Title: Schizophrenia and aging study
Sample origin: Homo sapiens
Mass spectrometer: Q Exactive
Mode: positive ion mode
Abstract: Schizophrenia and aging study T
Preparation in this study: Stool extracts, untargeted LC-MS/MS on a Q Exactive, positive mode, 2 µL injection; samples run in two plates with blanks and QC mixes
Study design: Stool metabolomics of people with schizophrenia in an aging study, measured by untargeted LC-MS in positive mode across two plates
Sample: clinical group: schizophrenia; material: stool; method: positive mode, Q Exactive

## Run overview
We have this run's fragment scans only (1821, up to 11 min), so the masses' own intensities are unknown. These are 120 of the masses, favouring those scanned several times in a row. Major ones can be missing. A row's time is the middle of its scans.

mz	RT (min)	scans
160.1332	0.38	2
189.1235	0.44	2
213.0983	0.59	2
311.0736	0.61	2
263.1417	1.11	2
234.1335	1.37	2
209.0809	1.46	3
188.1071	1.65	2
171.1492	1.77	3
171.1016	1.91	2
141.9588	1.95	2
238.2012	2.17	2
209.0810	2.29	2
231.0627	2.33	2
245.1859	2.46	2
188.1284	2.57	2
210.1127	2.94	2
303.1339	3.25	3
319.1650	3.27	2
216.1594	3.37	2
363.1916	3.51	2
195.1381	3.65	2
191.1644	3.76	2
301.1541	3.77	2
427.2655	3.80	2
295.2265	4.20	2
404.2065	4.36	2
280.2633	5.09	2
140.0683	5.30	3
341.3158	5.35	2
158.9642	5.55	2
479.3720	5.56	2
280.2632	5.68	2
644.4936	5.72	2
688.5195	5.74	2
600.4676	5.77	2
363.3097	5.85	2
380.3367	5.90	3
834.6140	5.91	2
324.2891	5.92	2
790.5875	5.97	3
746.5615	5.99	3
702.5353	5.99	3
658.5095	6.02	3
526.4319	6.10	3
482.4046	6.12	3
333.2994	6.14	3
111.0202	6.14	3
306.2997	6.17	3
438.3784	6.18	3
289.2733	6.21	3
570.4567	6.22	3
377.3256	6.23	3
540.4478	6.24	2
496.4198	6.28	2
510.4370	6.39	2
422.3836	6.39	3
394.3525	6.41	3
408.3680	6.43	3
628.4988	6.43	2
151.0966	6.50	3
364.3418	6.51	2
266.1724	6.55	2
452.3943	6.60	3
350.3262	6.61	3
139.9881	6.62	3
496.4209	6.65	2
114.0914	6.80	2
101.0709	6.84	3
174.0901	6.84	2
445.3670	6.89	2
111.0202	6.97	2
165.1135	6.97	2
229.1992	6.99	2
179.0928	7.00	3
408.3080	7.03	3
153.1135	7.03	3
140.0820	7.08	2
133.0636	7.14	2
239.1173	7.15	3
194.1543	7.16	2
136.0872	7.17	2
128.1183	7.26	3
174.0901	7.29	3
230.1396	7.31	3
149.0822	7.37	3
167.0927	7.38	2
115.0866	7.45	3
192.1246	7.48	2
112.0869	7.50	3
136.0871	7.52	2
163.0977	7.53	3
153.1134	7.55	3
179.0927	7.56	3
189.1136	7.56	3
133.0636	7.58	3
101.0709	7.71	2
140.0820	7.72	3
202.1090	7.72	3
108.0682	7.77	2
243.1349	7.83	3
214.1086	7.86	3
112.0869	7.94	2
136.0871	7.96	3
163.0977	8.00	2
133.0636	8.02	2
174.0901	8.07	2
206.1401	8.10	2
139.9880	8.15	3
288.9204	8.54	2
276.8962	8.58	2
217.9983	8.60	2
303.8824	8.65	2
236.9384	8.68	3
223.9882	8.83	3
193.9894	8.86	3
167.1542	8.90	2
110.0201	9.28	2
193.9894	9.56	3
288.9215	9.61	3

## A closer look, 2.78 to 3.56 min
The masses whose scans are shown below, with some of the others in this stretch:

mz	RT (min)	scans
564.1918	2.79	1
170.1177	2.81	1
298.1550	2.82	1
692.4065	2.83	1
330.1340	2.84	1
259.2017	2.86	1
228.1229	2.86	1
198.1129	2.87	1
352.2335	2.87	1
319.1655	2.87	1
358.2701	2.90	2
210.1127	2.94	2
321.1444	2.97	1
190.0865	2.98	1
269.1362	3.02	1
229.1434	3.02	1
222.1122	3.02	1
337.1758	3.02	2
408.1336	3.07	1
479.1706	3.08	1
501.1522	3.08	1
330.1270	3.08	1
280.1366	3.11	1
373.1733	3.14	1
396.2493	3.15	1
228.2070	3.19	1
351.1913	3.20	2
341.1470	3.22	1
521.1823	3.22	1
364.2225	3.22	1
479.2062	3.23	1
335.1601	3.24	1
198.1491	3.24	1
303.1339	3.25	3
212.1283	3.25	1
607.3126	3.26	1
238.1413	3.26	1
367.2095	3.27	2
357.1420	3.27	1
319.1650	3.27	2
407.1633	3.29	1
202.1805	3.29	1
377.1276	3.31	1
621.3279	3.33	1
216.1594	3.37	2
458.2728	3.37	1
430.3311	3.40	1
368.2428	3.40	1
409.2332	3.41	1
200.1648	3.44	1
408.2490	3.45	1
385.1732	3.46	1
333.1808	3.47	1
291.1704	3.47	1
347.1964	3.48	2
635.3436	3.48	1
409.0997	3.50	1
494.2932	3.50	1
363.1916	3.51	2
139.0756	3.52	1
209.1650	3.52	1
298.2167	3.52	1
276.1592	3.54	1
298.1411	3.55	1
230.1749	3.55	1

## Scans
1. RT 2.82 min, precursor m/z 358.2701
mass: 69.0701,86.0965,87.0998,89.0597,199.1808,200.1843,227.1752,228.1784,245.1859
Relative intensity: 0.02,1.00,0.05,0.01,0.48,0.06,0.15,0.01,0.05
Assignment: C18H36N3O4+; most likely C18H35N3O4 as [M+H]+. No structure assigned.
Peaks:
- 86.0965 C5H12N+
- 199.1808 C11H23N2O+
- 227.1752 C12H23N2O2+
- 245.1859 C12H25N2O3+
Structure candidates for C18H35N3O4 [M+H]+, most likely first:
- Leu-leu-leu, CC(C)CC(N)C(=O)NC(CC(C)C)C(=O)NC(CC(C)C)C(=O)O (0.15)
- Ile-Ile-Ile, CCC(C)C(N)C(=O)NC(C(=O)NC(C(=O)O)C(C)CC)C(C)CC (0.04)
- not listed (0.81)

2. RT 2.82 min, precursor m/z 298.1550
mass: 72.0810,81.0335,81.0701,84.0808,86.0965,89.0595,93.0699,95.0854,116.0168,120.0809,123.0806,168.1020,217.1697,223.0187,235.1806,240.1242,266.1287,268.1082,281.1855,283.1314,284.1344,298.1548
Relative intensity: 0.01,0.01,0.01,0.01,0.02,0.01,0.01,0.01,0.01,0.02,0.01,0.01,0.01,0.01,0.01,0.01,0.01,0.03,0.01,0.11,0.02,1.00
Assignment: C17H20N3O2+; most likely C17H19N3O2 as [M+H]+. No structure assigned.
Peaks:
- 72.0810 C4H10N+
- 81.0335 C5H5O+
- 81.0701 C6H9+
- 84.0808 C5H10N+
- 86.0965 C5H12N+
- 93.0699 C7H9+
- 95.0854 C7H11+
- 120.0809 C8H10N+
- 123.0806 C8H11O+
- 168.1020 C9H14NO2+
- 266.1287 C16H16N3O+ (CH4O lost)
- 268.1082 C15H14N3O2+ (C2H6 lost)
- 283.1314 C16H17N3O2+•
- 298.1548 C17H20N3O2+ (precursor)

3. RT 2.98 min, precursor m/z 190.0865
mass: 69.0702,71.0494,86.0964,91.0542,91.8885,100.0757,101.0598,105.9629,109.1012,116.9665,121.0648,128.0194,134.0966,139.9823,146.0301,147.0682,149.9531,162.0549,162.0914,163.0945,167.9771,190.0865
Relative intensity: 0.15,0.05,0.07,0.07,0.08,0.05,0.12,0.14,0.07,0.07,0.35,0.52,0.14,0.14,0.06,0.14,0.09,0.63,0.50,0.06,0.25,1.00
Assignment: Tentative composition C11H12NO2+.
Peaks:
- 69.0702 C5H9+
- 71.0494 C4H7O+
- 91.0542 C7H7+ (C4H5NO2 lost)
- 101.0598 C5H9O2+ (C6H3N lost)
- 121.0648 C8H9O+ (C3H3NO lost)
- 134.0966 C9H12N+ (C2O2 lost)
- 147.0682 C9H9NO+•
- 162.0549 C9H8NO2+ (C2H4 lost)
- 162.0914 C10H12NO+ (CO lost)
- 190.0865 C11H12NO2+ (precursor)
Structure candidates for C11H11NO2 [M+H]+, most likely first:
- 5,6,7-trimethyl-1H-indole-2,3-dione, Cc1cc2c(c(C)c1C)NC(=O)C2=O (0.14)
- not listed (0.86)

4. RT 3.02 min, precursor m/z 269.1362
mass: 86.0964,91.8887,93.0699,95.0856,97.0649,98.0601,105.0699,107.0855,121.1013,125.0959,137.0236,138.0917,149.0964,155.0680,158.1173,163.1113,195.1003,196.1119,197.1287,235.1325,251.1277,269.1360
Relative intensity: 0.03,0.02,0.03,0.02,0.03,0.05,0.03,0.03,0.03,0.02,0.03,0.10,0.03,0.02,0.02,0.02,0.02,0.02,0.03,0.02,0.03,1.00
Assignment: Low-mass fragments fit 158.1173 C8H16NO2+, 138.0917 C8H12NO+, 125.0959 C8H13O+, 107.0855 C8H11+, 105.0699 C8H9+, 98.0601 C5H8NO+, 97.0649 C6H9O+, 95.0856 C7H11+, 93.0699 C7H9+, 86.0964 C5H12N+.

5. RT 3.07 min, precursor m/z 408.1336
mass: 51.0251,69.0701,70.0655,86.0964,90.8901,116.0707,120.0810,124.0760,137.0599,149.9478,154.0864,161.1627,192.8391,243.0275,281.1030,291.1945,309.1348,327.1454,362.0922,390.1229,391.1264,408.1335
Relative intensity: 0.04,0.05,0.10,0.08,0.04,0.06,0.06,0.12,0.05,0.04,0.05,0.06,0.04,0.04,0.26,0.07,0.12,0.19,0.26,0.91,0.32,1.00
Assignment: Losses from the precursor: H2O to 390.1229, C2H6O to 362.0922. Low-mass fragments fit 154.0864 C8H12NO2+, 137.0599 C8H9O2+, 124.0760 C7H10NO+, 120.0810 C8H10N+, 116.0707 C5H10NO2+, 86.0964 C5H12N+, 70.0655 C4H8N+.

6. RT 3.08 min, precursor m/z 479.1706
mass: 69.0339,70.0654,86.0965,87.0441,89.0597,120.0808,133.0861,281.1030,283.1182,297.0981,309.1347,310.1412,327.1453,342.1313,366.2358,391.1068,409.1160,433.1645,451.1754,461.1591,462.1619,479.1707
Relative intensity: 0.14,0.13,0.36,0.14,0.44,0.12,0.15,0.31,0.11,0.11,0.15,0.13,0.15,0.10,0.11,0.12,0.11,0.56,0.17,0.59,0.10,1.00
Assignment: Losses from the precursor: CO to 451.1754, CH2O2 to 433.1645. Low-mass fragments fit 133.0861 C6H13O3+, 120.0808 C8H10N+, 89.0597 C4H9O2+, 87.0441 C4H7O2+, 86.0965 C5H12N+, 70.0654 C4H8N+, 69.0339 C4H5O+.

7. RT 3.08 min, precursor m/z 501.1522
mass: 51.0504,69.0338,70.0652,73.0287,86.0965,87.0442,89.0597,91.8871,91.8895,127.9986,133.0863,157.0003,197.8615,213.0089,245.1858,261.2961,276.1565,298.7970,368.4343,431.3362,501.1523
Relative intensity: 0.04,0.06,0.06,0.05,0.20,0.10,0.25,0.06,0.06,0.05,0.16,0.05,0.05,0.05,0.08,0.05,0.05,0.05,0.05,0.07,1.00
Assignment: Low-mass fragments fit 133.0863 C6H13O3+, 89.0597 C4H9O2+, 87.0442 C4H7O2+, 86.0965 C5H12N+, 73.0287 C3H5O2+, 70.0652 C4H8N+, 69.0338 C4H5O+.

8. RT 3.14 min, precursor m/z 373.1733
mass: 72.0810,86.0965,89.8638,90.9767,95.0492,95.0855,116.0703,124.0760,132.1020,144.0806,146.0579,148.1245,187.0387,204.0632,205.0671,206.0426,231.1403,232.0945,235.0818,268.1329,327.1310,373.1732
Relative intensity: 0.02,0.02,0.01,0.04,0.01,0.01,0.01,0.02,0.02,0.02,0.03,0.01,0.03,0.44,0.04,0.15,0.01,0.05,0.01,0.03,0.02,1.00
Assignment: Low-mass fragments fit 124.0760 C7H10NO+. Tentative formulas, best first: C18H26N2NaO5+, score 0.10.

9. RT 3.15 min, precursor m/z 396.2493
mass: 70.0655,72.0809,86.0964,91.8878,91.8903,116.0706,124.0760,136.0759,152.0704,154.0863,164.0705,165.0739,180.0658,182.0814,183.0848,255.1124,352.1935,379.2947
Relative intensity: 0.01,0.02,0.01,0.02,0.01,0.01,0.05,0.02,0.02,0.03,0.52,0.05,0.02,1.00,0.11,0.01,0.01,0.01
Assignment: Tentative formulas, best first: C20H34N3O5+, score 0.89. The first would be C20H33N3O5 as [M+H]+. Under C20H34N3O5+: fragment formulas: 182.0814 C9H12NO3+, 164.0705 C9H10NO2+, 124.0760 C7H10NO+.

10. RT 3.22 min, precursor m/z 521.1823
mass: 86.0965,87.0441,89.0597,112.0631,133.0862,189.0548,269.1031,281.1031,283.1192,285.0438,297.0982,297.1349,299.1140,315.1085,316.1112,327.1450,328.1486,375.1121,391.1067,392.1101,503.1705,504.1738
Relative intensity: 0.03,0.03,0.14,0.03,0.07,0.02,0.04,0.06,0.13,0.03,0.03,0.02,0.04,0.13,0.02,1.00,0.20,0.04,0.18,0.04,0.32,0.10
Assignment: Low-mass fragments fit 133.0862 C6H13O3+, 89.0597 C4H9O2+.

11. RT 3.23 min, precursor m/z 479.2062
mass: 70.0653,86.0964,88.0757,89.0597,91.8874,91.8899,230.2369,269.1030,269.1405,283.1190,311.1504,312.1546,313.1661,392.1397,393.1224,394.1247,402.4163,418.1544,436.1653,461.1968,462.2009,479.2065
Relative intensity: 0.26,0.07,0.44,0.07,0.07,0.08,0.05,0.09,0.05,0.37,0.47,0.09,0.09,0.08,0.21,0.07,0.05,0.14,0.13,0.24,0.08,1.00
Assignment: Tentative composition C21H31N6O5S+.
Peaks:
- 70.0653 C4H8N+
- 86.0964 C5H12N+
- 88.0757 C4H10NO+
- 392.1397 C17H22N5O4S+ (C4H9NO lost)
- 393.1224 C17H21N4O5S+ (C4H10N2 lost)
- 418.1544 C19H24N5O4S+ (C2H7NO lost)
- 436.1653 C19H26N5O5S+ (C2H5N lost)
- 461.1968 C21H29N6O4S+ (H2O lost)
- 479.2065 C21H31N6O5S+ (precursor)

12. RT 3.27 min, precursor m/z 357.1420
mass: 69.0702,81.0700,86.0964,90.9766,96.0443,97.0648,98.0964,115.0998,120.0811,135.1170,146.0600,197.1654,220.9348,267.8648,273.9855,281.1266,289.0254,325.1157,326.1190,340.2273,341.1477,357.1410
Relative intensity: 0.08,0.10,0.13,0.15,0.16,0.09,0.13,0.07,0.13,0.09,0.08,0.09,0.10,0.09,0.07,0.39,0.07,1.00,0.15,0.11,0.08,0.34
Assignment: C17H22N2NaO5+; most likely C17H22N2O5 as [M+Na]+. No structure assigned. Another ion of the same compound would help confirm this.
Peaks:
- 69.0702 C5H9+
- 81.0700 C6H9+
- 86.0964 C5H12N+
- 96.0443 C5H6NO+
- 97.0648 C6H9O+
- 98.0964 C6H12N+
- 120.0811 C8H10N+
- 135.1170 C10H15+
- 146.0600 C9H8NO+
- 281.1266 C15H18N2NaO2+ (C2H4O3 lost)
- 325.1157 C16H18N2NaO4+ (CH4O lost)
- 357.1410 C17H22N2NaO5+ (precursor)

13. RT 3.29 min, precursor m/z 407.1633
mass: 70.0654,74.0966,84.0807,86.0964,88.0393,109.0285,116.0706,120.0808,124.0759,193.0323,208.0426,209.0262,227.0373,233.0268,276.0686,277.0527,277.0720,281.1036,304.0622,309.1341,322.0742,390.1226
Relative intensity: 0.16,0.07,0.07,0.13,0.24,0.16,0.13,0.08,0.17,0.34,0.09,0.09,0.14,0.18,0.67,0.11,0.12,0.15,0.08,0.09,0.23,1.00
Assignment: Tentative composition C20H27N2O5S+.
Peaks:
- 70.0654 C4H8N+
- 74.0966 C4H12N+
- 84.0807 C5H10N+
- 86.0964 C5H12N+
- 88.0393 C3H6NO2+
- 109.0285 C6H5O2+
- 116.0706 C5H10NO2+
- 120.0808 C8H10N+
- 124.0759 C7H10NO+
- 193.0323 C10H9O2S+
- 208.0426 C10H10NO2S+
- 209.0262 C10H9O3S+
- 227.0373 C10H11O4S+
- 233.0268 C12H9O3S+
- 276.0686 C14H14NO3S+
- 277.0527 C14H13O4S+
- 322.0742 C15H16NO5S+ (C5H11N lost)
Structure candidates for C20H26N2O5S [M+H]+, most likely first:
- alacepril, CC(=O)SCC(C)C(=O)N1CCCC1C(=O)NC(Cc1ccccc1)C(=O)O (0.10)
- not listed (0.90)

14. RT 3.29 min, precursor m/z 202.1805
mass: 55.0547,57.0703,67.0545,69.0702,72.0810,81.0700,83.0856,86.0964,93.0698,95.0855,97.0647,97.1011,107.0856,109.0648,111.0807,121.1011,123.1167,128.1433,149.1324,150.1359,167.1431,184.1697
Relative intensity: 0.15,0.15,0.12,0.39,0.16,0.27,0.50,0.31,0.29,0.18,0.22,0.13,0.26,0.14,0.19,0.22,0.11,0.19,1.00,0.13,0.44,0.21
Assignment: C11H24NO2+; most likely C11H23NO2 as [M+H]+. No structure assigned.
Peaks:
- 55.0547 C4H7+
- 57.0703 C4H9+
- 67.0545 C5H7+
- 69.0702 C5H9+
- 72.0810 C4H10N+
- 81.0700 C6H9+
- 83.0856 C6H11+
- 86.0964 C5H12N+
- 93.0698 C7H9+
- 95.0855 C7H11+
- 97.0647 C6H9O+
- 97.1011 C7H13+
- 107.0856 C8H11+
- 109.0648 C7H9O+
- 111.0807 C7H11O+
- 121.1011 C9H13+
- 123.1167 C9H15+
- 128.1433 C8H18N+ (C3H6O2 lost)
- 149.1324 C11H17+ (2 H2O + NH3 lost)
- 167.1431 C11H19O+ (H2O + NH3 lost)
- 184.1697 C11H22NO+ (H2O lost)
Structure candidates for C11H23NO2 [M+H]+, most likely first:
- 11-hydroxyundecanamide, NC(=O)CCCCCCCCCCO (0.12)
- 3-hydroxyundecanamide, CCCCCCCCC(O)CC(N)=O (0.11)
- 11-aminoundecanoicacid, NCCCCCCCCCCC(=O)O (0.05)
- not listed (0.72)

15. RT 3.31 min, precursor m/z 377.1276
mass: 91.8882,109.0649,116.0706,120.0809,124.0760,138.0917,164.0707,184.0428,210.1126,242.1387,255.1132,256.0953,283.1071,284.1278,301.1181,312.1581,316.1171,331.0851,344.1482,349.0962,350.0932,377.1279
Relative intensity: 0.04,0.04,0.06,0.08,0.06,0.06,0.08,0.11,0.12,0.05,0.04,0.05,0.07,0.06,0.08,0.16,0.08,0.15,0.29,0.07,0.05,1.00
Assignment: Losses from the precursor: C2H4 to 349.0962, C2H6O to 331.0851. Tentative formulas, best first: C17H21N4O4S+, score 0.76. The first would be C17H20N4O4S as [M+H]+. Under C17H21N4O4S+: fragment formulas: 349.0962 C15H17N4O4S+, 331.0851 C15H15N4O3S+, 301.1181 C16H17N2O4+, 283.1071 C16H15N2O3+, 210.1126 C11H16NO3+, 184.0428 C8H10NO2S+, 164.0707 C9H10NO2+, 138.0917 C8H12NO+, 124.0760 C7H10NO+, 120.0809 C8H10N+, 116.0706 C5H10NO2+, 109.0649 C7H9O+.

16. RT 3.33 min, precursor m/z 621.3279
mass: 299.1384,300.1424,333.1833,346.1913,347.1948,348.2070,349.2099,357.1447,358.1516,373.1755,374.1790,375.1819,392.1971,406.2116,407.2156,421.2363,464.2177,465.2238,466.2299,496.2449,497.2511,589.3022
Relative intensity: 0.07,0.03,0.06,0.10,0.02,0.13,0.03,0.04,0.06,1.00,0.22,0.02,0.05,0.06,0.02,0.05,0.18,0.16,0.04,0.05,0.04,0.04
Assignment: Tentative composition C34H45N4O7+.
Peaks:
- 299.1384 C17H19N2O3+
- 346.1913 C22H24N3O+
- 348.2070 C22H26N3O+
- 373.1755 C20H25N2O5+
- 392.1971 C23H26N3O3+
- 406.2116 C24H28N3O3+
- 464.2177 C26H30N3O5+
- 496.2449 C27H34N3O6+
- 589.3022 C33H41N4O6+ (CH4O lost)

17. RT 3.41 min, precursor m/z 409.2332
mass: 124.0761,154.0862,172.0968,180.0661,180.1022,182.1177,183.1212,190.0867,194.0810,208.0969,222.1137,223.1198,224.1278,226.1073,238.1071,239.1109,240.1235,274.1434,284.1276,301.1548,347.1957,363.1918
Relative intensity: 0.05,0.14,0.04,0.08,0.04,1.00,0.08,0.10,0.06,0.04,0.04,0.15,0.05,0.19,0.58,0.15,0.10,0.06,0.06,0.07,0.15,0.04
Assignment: Low-mass fragments fit 154.0862 C8H12NO2+. Tentative formulas, best first: C21H33N2O6+, score 0.49.

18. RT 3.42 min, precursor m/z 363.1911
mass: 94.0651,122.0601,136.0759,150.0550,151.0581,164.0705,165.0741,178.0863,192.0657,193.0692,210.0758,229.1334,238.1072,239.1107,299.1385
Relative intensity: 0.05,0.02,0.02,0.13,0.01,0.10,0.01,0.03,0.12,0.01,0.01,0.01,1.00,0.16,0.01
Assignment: Tentative composition C19H27N2O5+.
Peaks:
- 94.0651 C6H8N+
- 150.0550 C8H8NO2+
- 164.0705 C9H10NO2+
- 192.0657 C10H10NO3+
- 238.1072 C12H16NO4+

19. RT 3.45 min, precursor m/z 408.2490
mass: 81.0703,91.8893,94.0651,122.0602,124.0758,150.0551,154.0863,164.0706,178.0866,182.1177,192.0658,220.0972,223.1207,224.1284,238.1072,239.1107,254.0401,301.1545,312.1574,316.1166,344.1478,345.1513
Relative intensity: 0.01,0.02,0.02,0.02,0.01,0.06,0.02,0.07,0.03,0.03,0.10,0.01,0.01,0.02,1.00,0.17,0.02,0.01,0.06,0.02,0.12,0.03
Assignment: Tentative formulas, best first: C21H34N3O5+, score 0.18.

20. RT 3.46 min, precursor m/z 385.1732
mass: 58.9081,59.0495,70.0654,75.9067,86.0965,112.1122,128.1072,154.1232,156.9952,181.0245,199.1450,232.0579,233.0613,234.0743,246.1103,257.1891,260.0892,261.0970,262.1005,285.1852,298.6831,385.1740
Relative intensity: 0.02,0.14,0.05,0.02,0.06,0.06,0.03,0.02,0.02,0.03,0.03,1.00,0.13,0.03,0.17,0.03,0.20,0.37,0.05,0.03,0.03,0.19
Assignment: Tentative composition C19H26N2NaO5+. Another ion of the same compound would help confirm this.
Peaks:
- 59.0495 C3H7O+
- 70.0654 C4H8N+
- 86.0965 C5H12N+
- 112.1122 C7H14N+
- 232.0579 C10H11NNaO4+
- 246.1103 C12H17NNaO3+
- 260.0892 C12H15NNaO4+
- 261.0970 C12H16NNaO4+•
- 385.1740 C19H26N2NaO5+ (precursor)

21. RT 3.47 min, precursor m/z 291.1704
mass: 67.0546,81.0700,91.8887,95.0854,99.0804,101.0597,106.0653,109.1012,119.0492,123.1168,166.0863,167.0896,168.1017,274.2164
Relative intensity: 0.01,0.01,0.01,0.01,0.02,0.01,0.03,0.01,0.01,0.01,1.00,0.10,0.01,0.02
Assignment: Tentative composition C16H23N2O3+. This spectrum alone may not be enough to confirm it.
Peaks:
- 166.0863 C9H12NO2+

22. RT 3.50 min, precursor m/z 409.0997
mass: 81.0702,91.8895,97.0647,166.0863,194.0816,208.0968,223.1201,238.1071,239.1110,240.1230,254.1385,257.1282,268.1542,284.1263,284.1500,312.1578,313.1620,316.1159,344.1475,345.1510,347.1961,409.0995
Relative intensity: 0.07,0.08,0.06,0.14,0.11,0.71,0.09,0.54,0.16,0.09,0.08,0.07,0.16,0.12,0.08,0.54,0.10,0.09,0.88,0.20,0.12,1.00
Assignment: Low-mass fragments fit 97.0647 C6H9O+, 81.0702 C6H9+. Tentative formulas, best first: C17H21N4O4S2+, score 0.35.

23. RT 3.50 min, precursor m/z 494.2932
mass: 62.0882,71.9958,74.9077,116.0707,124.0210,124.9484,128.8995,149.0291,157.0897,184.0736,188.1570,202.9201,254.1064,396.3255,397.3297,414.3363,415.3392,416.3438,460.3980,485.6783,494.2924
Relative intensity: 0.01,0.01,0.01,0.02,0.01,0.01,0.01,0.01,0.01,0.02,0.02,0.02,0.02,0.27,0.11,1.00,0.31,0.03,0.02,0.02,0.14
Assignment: C27H44NO5S+; most likely C27H43NO5S as [M+H]+. No structure assigned.
Peaks:
- 396.3255 C27H42NO+ (H2O4S lost)
- 414.3363 C27H44NO2+ (SO3 lost)
- 494.2924 C27H44NO5S+ (precursor)

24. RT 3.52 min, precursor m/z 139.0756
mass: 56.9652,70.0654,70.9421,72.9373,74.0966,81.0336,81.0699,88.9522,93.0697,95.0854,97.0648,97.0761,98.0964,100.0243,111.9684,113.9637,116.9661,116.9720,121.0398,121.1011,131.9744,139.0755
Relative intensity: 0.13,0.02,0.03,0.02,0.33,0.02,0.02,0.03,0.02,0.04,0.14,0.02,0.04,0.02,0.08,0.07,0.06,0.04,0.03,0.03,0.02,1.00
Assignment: Tentative composition C8H11O2+. This spectrum alone may not be enough to confirm it.

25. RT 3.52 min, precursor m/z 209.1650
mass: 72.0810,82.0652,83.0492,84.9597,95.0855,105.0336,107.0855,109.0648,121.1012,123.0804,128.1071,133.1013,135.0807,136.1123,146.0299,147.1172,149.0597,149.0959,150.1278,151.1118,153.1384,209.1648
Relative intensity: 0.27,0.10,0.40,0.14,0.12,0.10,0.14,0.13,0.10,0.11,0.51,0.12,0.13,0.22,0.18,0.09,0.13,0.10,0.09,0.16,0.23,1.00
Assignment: C12H21N2O+; most likely C12H20N2O as [M+H]+. No structure assigned. A better scan would help confirm this.
Peaks:
- 72.0810 C4H10N+
- 82.0652 C5H8N+
- 83.0492 C5H7O+
- 95.0855 C7H11+
- 105.0336 C7H5O+
- 107.0855 C8H11+
- 109.0648 C7H9O+
- 121.1012 C9H13+ (C3H8N2O lost)
- 123.0804 C8H11O+ (C4H10N2 lost)
- 128.1071 C7H14NO+ (C5H7N lost)
- 133.1013 C10H13+ (C2H8N2O lost)
- 135.0807 C9H11O+ (C3H10N2 lost)
- 136.1123 C9H14N+ (C3H7NO lost)
- 147.1172 C11H15+ (CH6N2O lost)
- 149.0959 C10H13O+ (C2H8N2 lost)
- 150.1278 C10H16N+ (C2H5NO lost)
- 151.1118 C10H15O+ (C2H6N2 lost)
- 153.1384 C9H17N2+ (C3H4O lost)
- 209.1648 C12H21N2O+ (precursor)

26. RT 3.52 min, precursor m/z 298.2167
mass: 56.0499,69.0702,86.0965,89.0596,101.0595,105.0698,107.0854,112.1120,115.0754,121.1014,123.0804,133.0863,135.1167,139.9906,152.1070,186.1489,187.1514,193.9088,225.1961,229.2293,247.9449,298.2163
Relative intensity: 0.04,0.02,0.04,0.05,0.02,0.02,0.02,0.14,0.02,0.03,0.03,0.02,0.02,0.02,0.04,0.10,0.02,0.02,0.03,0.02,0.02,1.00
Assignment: Low-mass fragments fit 152.1070 C9H14NO+, 135.1167 C10H15+, 123.0804 C8H11O+, 121.1014 C9H13+, 112.1120 C7H14N+, 107.0854 C8H11+, 105.0698 C8H9+, 89.0596 C4H9O2+, 86.0965 C5H12N+, 69.0702 C5H9+, 56.0499 C3H6N+.

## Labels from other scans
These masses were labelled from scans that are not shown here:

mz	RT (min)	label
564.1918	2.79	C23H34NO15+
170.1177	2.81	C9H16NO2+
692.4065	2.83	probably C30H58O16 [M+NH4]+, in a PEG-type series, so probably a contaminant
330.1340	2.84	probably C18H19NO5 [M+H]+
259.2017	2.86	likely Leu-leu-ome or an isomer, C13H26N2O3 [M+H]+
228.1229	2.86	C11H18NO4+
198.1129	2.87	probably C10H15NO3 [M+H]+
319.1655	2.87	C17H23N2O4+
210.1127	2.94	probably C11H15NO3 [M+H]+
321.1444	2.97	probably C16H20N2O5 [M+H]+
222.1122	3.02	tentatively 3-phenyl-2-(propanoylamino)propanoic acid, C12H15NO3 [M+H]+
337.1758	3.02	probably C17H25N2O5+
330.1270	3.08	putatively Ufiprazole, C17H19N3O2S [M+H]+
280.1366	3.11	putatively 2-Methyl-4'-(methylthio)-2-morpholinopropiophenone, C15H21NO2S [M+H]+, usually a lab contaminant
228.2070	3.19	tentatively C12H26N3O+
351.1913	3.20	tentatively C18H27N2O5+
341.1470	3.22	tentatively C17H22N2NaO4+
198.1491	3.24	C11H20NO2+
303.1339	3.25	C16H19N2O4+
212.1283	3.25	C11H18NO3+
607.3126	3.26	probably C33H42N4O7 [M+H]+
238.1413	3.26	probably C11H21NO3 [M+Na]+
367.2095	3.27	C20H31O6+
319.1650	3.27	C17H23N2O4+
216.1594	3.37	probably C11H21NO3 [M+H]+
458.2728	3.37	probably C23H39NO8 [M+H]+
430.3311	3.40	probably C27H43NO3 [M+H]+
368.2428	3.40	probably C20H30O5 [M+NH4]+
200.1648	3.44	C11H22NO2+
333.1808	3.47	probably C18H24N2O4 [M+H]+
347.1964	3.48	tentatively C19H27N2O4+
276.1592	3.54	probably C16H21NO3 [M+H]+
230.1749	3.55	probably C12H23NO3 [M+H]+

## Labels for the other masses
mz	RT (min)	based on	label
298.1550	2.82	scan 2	probably C17H19N3O2 [M+H]+
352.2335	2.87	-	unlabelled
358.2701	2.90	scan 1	probably C18H35N3O4 [M+H]+
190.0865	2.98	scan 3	tentatively C11H12NO2+
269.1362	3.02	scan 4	unlabelled
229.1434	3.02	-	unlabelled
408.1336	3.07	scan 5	unlabelled
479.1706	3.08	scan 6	unlabelled
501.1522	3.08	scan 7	unlabelled
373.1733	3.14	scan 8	unlabelled
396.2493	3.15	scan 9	unlabelled
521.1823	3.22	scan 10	unlabelled
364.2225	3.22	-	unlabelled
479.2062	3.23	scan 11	tentatively C21H31N6O5S+
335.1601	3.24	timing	probably [M+H]+ of the molecule that gives 357.1420 (C17H22N2O5)
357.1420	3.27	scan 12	probably C17H22N2O5 [M+Na]+
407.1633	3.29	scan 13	tentatively C20H27N2O5S+
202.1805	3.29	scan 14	probably C11H23NO2 [M+H]+
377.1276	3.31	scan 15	unlabelled
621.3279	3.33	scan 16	tentatively C34H45N4O7+
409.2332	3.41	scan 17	unlabelled
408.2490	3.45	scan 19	unlabelled
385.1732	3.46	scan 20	tentatively C19H26N2NaO5+
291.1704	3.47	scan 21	tentatively C16H23N2O3+
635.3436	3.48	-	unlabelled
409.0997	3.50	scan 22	unlabelled
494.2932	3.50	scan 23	probably C27H43NO5S [M+H]+
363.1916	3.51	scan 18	tentatively C19H27N2O5+
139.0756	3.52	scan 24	tentatively C8H11O2+
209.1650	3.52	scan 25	probably C12H20N2O [M+H]+
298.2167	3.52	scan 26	unlabelled
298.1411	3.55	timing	probably [M+Na]+ of the molecule that gives 276.1592 (C16H21NO3)

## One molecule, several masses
- At 3.27 min, 2 masses probably come from one molecule, C17H22N2O5: 357.1420 [M+Na]+ and 335.1601 [M+H]+.
- At 3.54 min, 2 masses probably come from one molecule, C16H21NO3: 276.1592 [M+H]+ and 298.1411 [M+Na]+.